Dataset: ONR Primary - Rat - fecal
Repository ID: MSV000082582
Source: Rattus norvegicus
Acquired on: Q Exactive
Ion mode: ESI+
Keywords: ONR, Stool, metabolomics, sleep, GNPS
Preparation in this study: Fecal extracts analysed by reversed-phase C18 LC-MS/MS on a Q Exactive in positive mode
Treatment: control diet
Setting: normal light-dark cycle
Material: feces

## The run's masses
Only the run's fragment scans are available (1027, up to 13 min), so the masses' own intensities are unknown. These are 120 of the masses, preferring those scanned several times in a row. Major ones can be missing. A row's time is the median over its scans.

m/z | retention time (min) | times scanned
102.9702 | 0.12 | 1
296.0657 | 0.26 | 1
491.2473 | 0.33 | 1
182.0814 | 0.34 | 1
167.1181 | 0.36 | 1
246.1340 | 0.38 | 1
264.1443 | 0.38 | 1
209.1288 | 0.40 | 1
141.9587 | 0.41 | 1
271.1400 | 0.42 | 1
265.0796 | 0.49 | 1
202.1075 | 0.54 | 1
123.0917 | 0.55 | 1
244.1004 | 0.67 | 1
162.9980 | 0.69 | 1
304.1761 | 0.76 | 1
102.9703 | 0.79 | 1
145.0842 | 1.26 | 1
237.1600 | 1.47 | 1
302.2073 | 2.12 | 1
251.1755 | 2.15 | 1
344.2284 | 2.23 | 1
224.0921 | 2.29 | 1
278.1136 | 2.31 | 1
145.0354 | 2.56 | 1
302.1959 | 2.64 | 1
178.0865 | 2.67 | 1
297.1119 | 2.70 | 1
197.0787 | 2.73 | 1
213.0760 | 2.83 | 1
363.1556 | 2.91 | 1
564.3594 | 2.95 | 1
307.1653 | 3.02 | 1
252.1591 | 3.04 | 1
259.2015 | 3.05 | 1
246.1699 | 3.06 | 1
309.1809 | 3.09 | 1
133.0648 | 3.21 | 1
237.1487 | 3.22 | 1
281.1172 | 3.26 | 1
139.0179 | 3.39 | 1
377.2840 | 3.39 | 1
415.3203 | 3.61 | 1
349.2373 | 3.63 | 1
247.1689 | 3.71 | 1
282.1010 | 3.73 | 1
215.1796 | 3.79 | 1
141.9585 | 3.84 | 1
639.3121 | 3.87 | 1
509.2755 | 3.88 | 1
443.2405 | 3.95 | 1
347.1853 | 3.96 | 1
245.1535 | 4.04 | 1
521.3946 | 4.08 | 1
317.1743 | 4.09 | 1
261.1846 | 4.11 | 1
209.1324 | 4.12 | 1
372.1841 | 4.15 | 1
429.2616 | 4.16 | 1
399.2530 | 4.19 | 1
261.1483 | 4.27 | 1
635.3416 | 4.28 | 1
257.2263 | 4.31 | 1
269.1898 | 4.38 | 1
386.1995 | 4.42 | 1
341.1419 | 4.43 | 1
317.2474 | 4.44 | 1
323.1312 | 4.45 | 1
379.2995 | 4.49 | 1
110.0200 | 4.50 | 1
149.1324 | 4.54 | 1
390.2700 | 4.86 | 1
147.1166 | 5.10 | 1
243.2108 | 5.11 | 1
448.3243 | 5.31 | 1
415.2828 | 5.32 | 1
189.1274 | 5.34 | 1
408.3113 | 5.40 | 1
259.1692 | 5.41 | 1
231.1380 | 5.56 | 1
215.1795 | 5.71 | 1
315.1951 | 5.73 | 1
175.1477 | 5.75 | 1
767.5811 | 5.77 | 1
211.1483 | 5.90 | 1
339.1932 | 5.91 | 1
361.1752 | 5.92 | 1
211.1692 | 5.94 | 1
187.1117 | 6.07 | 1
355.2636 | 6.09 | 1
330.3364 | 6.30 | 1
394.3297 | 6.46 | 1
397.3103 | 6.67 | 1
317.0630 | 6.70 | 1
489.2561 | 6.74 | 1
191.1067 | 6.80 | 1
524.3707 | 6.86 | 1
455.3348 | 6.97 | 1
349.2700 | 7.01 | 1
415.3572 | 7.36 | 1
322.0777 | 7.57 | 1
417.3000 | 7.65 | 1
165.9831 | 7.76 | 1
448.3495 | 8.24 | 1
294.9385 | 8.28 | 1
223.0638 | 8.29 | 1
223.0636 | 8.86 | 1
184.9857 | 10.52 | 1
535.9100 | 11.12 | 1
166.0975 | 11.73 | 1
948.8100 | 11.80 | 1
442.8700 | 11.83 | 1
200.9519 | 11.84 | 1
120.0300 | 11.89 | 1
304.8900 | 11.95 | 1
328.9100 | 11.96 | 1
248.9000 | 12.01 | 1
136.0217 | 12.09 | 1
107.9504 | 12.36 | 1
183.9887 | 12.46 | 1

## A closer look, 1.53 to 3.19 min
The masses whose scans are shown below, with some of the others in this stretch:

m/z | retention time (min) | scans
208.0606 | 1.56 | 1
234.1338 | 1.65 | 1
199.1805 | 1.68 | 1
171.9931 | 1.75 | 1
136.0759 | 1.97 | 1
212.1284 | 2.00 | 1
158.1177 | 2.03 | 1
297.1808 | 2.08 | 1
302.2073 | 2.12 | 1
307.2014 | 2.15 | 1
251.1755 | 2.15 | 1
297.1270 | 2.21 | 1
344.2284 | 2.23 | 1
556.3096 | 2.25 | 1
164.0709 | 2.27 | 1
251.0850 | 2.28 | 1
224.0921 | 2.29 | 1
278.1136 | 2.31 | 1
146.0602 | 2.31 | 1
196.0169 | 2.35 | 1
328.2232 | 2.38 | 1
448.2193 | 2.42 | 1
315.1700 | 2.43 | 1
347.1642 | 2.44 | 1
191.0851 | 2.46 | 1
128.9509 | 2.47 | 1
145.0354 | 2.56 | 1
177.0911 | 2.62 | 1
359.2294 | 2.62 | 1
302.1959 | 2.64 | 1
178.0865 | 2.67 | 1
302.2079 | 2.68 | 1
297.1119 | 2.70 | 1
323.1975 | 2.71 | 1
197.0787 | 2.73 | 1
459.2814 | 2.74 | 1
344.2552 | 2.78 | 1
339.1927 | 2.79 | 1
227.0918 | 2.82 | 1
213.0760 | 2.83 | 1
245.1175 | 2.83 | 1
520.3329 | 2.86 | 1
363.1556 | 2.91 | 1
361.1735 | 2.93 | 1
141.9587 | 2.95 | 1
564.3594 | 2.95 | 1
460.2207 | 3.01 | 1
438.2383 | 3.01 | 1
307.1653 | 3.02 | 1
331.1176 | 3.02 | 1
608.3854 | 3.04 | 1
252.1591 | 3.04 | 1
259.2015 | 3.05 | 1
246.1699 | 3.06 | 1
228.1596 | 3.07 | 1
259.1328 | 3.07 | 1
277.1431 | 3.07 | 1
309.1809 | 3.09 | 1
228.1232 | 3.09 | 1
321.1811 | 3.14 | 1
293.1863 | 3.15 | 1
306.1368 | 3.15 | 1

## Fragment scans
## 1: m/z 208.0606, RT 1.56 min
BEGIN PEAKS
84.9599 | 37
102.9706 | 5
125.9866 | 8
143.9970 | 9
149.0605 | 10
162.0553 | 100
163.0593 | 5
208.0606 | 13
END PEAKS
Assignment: C10H10NO4+; most likely C10H9NO4 as [M+H]+. No structure assigned. (p = 0.90).
Assigned peaks: 149.0605 C9H9O2+ | 162.0553 C9H8NO2+ | 208.0606 C10H10NO4+ precursor

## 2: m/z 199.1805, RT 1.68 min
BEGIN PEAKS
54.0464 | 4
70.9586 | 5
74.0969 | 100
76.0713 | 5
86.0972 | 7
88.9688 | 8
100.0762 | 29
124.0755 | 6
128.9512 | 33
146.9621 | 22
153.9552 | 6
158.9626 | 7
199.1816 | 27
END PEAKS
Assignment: C11H23N2O+; most likely C11H22N2O as [M+H]+. No structure assigned. (p = 0.96). Likely class: Organic carbonic acids and derivatives.
Assigned peaks: 74.0969 C4H12N+ | 86.0972 C5H12N+ | 100.0762 C5H10NO+ | 199.1816 C11H23N2O+ precursor
Possible structures for C11H22N2O [M+H]+ (probability): 3-cyclohexyl-1,1-diethylurea, CCN(CC)C(=O)NC1CCCCC1 0.18 | none of these 0.82

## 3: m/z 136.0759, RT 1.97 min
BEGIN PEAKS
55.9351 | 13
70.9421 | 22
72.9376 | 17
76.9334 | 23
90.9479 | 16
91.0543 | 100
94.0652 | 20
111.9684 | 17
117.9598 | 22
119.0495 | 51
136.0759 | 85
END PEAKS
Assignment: Ion formula C8H10NO+; adduct and structure open. (p = 1.00).
Assigned peaks: 91.0543 C7H7+ | 94.0652 C6H8N+ | 119.0495 C8H7O+ | 136.0759 C8H10NO+ precursor

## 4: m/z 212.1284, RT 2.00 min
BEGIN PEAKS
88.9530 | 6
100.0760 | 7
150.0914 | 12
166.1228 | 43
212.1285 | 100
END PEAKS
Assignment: Ion formula C11H18NO3+; adduct and structure open. (p = 0.99).
Assigned peaks: 100.0760 C5H10NO+ | 150.0914 C9H12NO+ | 166.1228 C10H16NO+ | 212.1285 C11H18NO3+ precursor

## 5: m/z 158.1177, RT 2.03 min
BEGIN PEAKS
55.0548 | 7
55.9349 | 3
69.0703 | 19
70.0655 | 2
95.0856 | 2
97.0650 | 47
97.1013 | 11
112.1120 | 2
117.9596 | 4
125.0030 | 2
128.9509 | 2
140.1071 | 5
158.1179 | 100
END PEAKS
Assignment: Ion formula C8H16NO2+; adduct and structure open. (p = 1.00).
Assigned peaks: 55.0548 C4H7+ | 69.0703 C5H9+ | 70.0655 C4H8N+ | 95.0856 C7H11+ | 97.0650 C6H9O+ | 97.1013 C7H13+ | 112.1120 C7H14N+ | 140.1071 C8H14NO+ | 158.1179 C8H16NO2+ precursor

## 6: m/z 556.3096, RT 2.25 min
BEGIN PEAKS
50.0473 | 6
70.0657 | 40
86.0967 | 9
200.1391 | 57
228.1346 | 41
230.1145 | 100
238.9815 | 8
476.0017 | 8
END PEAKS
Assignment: C24H42N7O8+; most likely C24H41N7O8 as [M+H]+. No structure assigned. (p = 0.92).
Assigned peaks: 70.0657 C4H8N+ | 86.0967 C5H12N+ | 200.1391 C9H18N3O2+ | 228.1346 C10H18N3O3+
Possible structures for C24H41N7O8 [M+H]+ (probability): CCC(C)C(NC(=O)C(N)CC(N)=O)C(=O)NC(C(=O)N1CCCC1C(=O)NC(CC(N)=O)C(=O)O)C(C)C (in silico) 0.12 | CC(C)CC(NC(=O)C(N)CC(N)=O)C(=O)NC(C(=O)N1CCCC1C(=O)NC(CC(N)=O)C(=O)O)C(C)C (in silico) 0.03 | none of these 0.85

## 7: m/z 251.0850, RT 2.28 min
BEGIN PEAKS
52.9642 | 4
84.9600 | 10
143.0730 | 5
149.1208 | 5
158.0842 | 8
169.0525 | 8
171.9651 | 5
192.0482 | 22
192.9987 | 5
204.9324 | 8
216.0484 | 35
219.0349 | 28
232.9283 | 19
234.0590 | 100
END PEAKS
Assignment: Ion formula C12H15N2O2S+; adduct and structure open. (p = 1.00).
Assigned peaks: 192.0482 C10H10NOS+ | 216.0484 C12H10NOS+ | 219.0349 C11H9NO2S+• | 234.0590 C12H12NO2S+
Possible structures for C12H14N2O2S [M+H]+ (probability): 2-amino-3-(5-methylsulfanyl-1H-indol-3-yl)propanoic acid, CSc1ccc2[nH]cc(CC(N)C(=O)O)c2c1 0.12 | none of these 0.88

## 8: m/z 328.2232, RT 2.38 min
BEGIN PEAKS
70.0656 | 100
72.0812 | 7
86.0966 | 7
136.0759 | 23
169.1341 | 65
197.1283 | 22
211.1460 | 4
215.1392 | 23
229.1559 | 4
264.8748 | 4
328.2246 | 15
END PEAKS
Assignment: C16H30N3O4+; most likely C16H29N3O4 as [M+H]+. No structure assigned. (p = 0.98).
Assigned peaks: 70.0656 C4H8N+ | 72.0812 C4H10N+ | 86.0966 C5H12N+ | 136.0759 C8H10NO+ | 169.1341 C9H17N2O+ | 197.1283 C10H17N2O2+ | 215.1392 C10H19N2O3+ | 229.1559 C11H21N2O3+ | 328.2246 C16H30N3O4+ precursor
Possible structures for C16H29N3O4 [M+H]+ (probability): Pro-Val-Ile, CCC(C)C(NC(=O)C(NC(=O)C1CCCN1)C(C)C)C(=O)O 0.08 | Diprotin B, CC(C)CC(NC(=O)C1CCCN1C(=O)C(N)C(C)C)C(=O)O 0.05 | none of these 0.87

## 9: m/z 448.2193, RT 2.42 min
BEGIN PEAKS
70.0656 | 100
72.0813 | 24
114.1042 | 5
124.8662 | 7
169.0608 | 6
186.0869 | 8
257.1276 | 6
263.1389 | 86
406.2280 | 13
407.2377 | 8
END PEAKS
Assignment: C21H30N5O6+; most likely C21H29N5O6 as [M+H]+. No structure assigned. (p = 0.96). Likely class: Polypeptides.
Assigned peaks: 70.0656 C4H8N+ | 72.0813 C4H10N+ | 169.0608 C7H9N2O3+ | 186.0869 C7H12N3O3+ | 263.1389 C14H19N2O3+
Possible structures for C21H29N5O6 [M+H]+ (probability): CC(NC(=O)C(N)CC(N)=O)C(=O)N1CCCC1C(=O)NC(Cc1ccccc1)C(=O)O (in silico) 0.13 | NCC(=O)NC(CCC(N)=O)C(=O)N1CCCC1C(=O)NC(Cc1ccccc1)C(=O)O 0.10 | none of these 0.77

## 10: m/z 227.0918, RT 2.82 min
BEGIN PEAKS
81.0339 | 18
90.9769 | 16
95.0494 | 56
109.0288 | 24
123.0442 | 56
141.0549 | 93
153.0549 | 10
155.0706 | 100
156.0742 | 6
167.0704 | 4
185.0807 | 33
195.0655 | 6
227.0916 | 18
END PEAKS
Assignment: Ion formula C11H15O5+; adduct and structure open. (p = 0.98).
Assigned peaks: 81.0339 C5H5O+ | 95.0494 C6H7O+ | 109.0288 C6H5O2+ | 123.0442 C7H7O2+ | 141.0549 C7H9O3+ | 153.0549 C8H9O3+ | 155.0706 C8H11O3+ | 167.0704 C9H11O3+ | 185.0807 C9H13O4+ | 195.0655 C10H11O4+ | 227.0916 C11H15O5+ precursor

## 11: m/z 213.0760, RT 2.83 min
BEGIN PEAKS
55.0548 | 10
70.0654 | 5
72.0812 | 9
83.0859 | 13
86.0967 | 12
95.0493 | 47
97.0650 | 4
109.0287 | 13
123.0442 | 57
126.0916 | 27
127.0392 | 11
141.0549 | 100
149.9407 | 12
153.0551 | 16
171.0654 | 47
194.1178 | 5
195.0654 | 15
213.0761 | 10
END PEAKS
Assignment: Best formula C10H12O5 as [M+H]+; not identified further.
Assigned peaks: 55.0548 C4H7+ | 83.0859 C6H11+ | 95.0493 C6H7O+ | 97.0650 C6H9O+ | 109.0287 C6H5O2+ | 123.0442 C7H7O2+ | 127.0392 C6H7O3+ | 141.0549 C7H9O3+ | 153.0551 C8H9O3+ | 171.0654 C8H11O4+ | 195.0654 C10H11O4+ | 213.0761 C10H13O5+ precursor

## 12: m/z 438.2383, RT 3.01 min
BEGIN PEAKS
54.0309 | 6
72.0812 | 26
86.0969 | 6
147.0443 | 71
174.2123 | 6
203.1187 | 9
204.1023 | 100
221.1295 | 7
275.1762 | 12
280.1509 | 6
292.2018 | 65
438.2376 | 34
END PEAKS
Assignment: Level 3: C25H31N3O4 | [M+H]+ | Dicoumaroyl Spermidine or isomer | O=C(C=Cc1ccc(O)cc1)NCCCCNCCCNC(=O)C=Cc1ccc(O)cc1. Belongs to Benzenoids / Benzene and substituted derivatives.
Assigned peaks: 72.0812 C4H10N+ | 147.0443 C9H7O2+ | 203.1187 C12H15N2O+ | 204.1023 C12H14NO2+ | 221.1295 C12H17N2O2+ | 275.1762 C16H23N2O2+ | 292.2018 C16H26N3O2+ | 438.2376 C25H32N3O4+ precursor

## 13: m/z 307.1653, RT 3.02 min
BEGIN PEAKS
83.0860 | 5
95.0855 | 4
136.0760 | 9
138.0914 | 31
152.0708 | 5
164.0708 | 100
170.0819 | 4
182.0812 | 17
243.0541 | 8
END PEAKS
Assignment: Ion formula C16H23N2O4+; adduct and structure open. (p = 0.99).
Assigned peaks: 83.0860 C6H11+ | 95.0855 C7H11+ | 136.0760 C8H10NO+ | 138.0914 C8H12NO+ | 152.0708 C8H10NO2+ | 164.0708 C9H10NO2+ | 170.0819 C8H12NO3+ | 182.0812 C9H12NO3+

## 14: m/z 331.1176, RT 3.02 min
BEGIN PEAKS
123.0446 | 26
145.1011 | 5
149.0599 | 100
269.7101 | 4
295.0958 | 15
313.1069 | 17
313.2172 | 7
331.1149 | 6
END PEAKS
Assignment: C18H19O6+; most likely C18H18O6 as [M+H]+. No structure assigned. (p = 0.96). Likely class: Furanoid lignans.
Assigned peaks: 123.0446 C7H7O2+ | 145.1011 C11H13+ | 149.0599 C9H9O2+ | 295.0958 C18H15O4+ | 313.1069 C18H17O5+ | 331.1149 C18H19O6+ precursor
Possible structures for C18H18O6 [M+H]+ (probability): 3,4-bis[(3,4-dihydroxyphenyl)methyl]oxolan-2-one, O=C1OCC(Cc2ccc(O)c(O)c2)C1Cc1ccc(O)c(O)c1 0.13 | O=C1OCC(Cc2cc(O)cc(O)c2)C1Cc1cc(O)cc(O)c1 (in silico) 0.06 | none of these 0.81

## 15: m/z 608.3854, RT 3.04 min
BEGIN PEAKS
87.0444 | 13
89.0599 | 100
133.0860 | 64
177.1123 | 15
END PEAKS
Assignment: C26H54O14, seen as [M+NH4]+; assigned to HO-PEG13-OH, OCCOCCOCCOCCOCCOCCOCCOCCOCCOCCOCCOCCOCCO. (p = 0.97). Likely class: Organooxygen compounds.
Assigned peaks: 87.0444 C4H7O2+ | 89.0599 C4H9O2+ | 133.0860 C6H13O3+ | 177.1123 C8H17O4+
Possible structures for C26H54O14 [M+NH4]+ (probability): HO-PEG13-OH, OCCOCCOCCOCCOCCOCCOCCOCCOCCOCCOCCOCCOCCO 0.97 | none of these 0.03

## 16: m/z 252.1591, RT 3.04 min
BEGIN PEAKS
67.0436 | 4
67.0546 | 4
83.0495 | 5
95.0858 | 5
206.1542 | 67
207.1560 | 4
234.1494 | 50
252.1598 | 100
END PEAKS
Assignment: C14H22NO3+; most likely C14H21NO3 as [M+H]+. No structure assigned. (p = 0.92).
Assigned peaks: 67.0546 C5H7+ | 83.0495 C5H7O+ | 95.0858 C7H11+ | 206.1542 C13H20NO+ | 234.1494 C14H20NO2+ | 252.1598 C14H22NO3+ precursor
Possible structures for C14H21NO3 [M+H]+ (probability): CC(C)CC(NCCc1ccc(O)cc1)C(=O)O 0.10 | 8-(5-hydroxy-6-methyl-2-pyridinyl)octanoic acid, Cc1nc(CCCCCCCC(=O)O)ccc1O 0.06 | 2-[(2-hydroxy-2-phenylethyl)amino]-4-methylpentanoic acid, CC(C)CC(NCC(O)c1ccccc1)C(=O)O 0.05 | none of these 0.79

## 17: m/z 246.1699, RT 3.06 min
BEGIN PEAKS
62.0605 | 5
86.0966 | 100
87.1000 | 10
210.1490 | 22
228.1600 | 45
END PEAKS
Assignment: Ion formula C12H24NO4+; adduct and structure open. (p = 0.92). Likely class: Carboxylic acids and derivatives.
Assigned peaks: 62.0605 C2H8NO+ | 86.0966 C5H12N+ | 210.1490 C12H20NO2+ | 228.1600 C12H22NO3+

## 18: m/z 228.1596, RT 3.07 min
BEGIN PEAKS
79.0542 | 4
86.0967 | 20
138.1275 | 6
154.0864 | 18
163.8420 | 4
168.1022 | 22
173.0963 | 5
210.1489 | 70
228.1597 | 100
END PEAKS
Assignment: Ion formula C12H22NO3+; adduct and structure open. (p = 1.00).
Assigned peaks: 79.0542 C6H7+ | 86.0967 C5H12N+ | 138.1275 C9H16N+ | 154.0864 C8H12NO2+ | 168.1022 C9H14NO2+ | 210.1489 C12H20NO2+ | 228.1597 C12H22NO3+ precursor

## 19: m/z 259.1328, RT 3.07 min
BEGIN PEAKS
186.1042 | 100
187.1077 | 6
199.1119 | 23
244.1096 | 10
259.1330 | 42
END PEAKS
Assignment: Ion formula C16H19O3+; adduct and structure open. (p = 0.99).
Assigned peaks: 186.1042 C13H14O+• | 199.1119 C14H15O+ | 244.1096 C15H16O3+• | 259.1330 C16H19O3+ precursor

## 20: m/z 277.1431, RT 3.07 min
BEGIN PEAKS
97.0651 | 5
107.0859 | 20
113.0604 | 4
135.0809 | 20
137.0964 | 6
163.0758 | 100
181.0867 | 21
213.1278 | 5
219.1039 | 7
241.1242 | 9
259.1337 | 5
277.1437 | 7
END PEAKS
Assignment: C16H21O4+; most likely C16H20O4 as [M+H]+. No structure assigned. (p = 0.71).
Assigned peaks: 97.0651 C6H9O+ | 107.0859 C8H11+ | 113.0604 C6H9O2+ | 135.0809 C9H11O+ | 137.0964 C9H13O+ | 163.0758 C10H11O2+ | 181.0867 C10H13O3+ | 213.1278 C15H17O+ | 259.1337 C16H19O3+ | 277.1437 C16H21O4+ precursor
Possible structures for C16H20O4 [M+H]+ (probability): CC1=C(C)C(=O)C(CCC2(C)CCC(=O)O2)=C(C)C1=O 0.16 | CC(=CCC1=C(C)C(=O)C(C)=C(C)C1=O)CCC(=O)O 0.09 | none of these 0.75

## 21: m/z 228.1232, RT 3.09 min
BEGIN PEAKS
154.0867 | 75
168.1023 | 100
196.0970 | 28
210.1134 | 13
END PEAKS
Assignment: C11H18NO4+; most likely C11H17NO4 as [M+H]+. No structure assigned. (p = 0.90).
Assigned peaks: 154.0867 C8H12NO2+ | 168.1023 C9H14NO2+ | 196.0970 C10H14NO3+ | 210.1134 C11H16NO3+

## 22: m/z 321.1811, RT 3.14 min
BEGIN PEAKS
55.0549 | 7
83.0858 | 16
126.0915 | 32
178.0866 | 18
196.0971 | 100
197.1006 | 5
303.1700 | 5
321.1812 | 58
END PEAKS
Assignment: Ion formula probably C17H25N2O4+. (p = 0.81).
Assigned peaks: 55.0549 C4H7+ | 83.0858 C6H11+ | 126.0915 C7H12NO+ | 178.0866 C10H12NO2+ | 196.0971 C10H14NO3+ | 303.1700 C17H23N2O3+ | 321.1812 C17H25N2O4+ precursor

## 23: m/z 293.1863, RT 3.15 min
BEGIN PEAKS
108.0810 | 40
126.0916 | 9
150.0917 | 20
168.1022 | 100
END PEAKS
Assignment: Ion formula C16H25N2O3+; adduct and structure open. (p = 0.98).
Assigned peaks: 108.0810 C7H10N+ | 126.0916 C7H12NO+ | 150.0917 C9H12NO+ | 168.1022 C9H14NO2+

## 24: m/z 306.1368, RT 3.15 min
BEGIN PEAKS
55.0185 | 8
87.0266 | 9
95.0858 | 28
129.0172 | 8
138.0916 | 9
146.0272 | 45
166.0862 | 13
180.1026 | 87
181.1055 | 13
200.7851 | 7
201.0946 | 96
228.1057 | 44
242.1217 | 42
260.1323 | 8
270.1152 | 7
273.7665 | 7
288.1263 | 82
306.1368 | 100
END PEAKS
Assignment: C13H24NO5S+; most likely C13H23NO5S as [M+H]+. No structure assigned. (p = 0.96). Likely class: Carboxylic acids and derivatives.
Assigned peaks: 55.0185 C3H3O+ | 87.0266 C4H7S+ | 95.0858 C7H11+ | 138.0916 C8H12NO+ | 146.0272 C5H8NO2S+ | 166.0862 C9H12NO2+ | 180.1026 C10H14NO2+ | 201.0946 C10H17O2S+ | 228.1057 C11H18NO2S+ | 242.1217 C12H20NO2S+ | 260.1323 C12H22NO3S+ | 270.1152 C13H20NO3S+ | 288.1263 C13H22NO4S+ | 306.1368 C13H24NO5S+ precursor

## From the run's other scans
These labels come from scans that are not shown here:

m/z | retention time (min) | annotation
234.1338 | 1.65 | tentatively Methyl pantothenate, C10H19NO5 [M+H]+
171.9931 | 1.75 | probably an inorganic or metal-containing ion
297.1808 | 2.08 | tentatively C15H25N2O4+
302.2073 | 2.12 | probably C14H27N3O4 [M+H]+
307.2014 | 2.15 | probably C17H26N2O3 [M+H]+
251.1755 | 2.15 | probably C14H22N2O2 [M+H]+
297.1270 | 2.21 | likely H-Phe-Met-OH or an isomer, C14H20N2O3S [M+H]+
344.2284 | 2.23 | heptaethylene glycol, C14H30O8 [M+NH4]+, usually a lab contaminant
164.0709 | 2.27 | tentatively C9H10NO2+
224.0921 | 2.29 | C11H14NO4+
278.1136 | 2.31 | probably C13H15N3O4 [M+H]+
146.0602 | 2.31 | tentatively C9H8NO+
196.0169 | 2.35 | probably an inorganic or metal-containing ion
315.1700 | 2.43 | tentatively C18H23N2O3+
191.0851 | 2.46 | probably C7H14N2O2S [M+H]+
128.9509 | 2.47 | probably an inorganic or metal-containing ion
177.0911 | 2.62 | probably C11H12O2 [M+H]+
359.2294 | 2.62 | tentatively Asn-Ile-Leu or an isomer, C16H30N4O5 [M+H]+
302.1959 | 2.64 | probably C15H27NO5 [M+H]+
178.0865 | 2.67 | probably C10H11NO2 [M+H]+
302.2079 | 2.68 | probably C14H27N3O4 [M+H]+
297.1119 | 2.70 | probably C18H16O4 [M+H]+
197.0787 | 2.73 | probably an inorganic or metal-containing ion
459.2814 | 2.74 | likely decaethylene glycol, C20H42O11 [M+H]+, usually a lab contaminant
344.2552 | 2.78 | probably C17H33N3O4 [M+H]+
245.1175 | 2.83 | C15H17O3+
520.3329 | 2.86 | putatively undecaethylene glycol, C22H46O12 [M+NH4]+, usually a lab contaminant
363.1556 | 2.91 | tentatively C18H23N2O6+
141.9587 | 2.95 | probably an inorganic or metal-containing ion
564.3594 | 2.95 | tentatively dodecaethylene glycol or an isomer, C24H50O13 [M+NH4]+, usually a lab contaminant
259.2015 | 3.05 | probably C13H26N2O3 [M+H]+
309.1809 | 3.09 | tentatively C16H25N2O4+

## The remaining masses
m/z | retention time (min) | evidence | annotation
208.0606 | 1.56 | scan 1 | probably C10H9NO4 [M+H]+
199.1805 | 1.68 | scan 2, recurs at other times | probably C11H22N2O [M+H]+ (perhaps background, or a peak's tail)
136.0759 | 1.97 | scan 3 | C8H10NO+
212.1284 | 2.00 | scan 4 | C11H18NO3+
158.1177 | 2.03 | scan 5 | C8H16NO2+
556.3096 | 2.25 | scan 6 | probably C24H41N7O8 [M+H]+
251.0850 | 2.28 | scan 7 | C12H15N2O2S+
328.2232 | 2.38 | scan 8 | probably C16H29N3O4 [M+H]+
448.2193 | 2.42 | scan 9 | probably C21H29N5O6 [M+H]+
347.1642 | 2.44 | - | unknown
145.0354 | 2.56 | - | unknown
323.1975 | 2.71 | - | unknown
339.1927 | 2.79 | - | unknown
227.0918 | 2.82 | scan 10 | C11H15O5+
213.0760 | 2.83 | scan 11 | probably C10H12O5 [M+H]+
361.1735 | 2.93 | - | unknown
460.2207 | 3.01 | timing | probably [M+Na]+ of the molecule that gives 438.2383 (tentatively Dicoumaroyl Spermidine or an isomer)
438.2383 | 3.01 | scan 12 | tentatively Dicoumaroyl Spermidine or an isomer, C25H31N3O4 [M+H]+
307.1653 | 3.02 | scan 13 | C16H23N2O4+
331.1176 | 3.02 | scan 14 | probably C18H18O6 [M+H]+
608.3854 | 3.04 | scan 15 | HO-PEG13-OH, C26H54O14 [M+NH4]+, usually a lab contaminant
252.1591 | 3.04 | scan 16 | probably C14H21NO3 [M+H]+
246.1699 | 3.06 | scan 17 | C12H24NO4+
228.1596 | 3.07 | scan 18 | C12H22NO3+
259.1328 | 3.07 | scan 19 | C16H19O3+
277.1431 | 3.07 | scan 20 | probably C16H20O4 [M+H]+
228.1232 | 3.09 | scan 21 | probably C11H17NO4 [M+H]+
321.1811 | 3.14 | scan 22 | tentatively C17H25N2O4+
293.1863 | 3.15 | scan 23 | C16H25N2O3+
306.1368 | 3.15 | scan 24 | probably C13H23NO5S [M+H]+

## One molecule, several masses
- At 3.01 min, 2 masses probably come from one molecule, tentatively Dicoumaroyl Spermidine or an isomer (C25H31N3O4): 438.2383 [M+H]+ and 460.2207 [M+Na]+.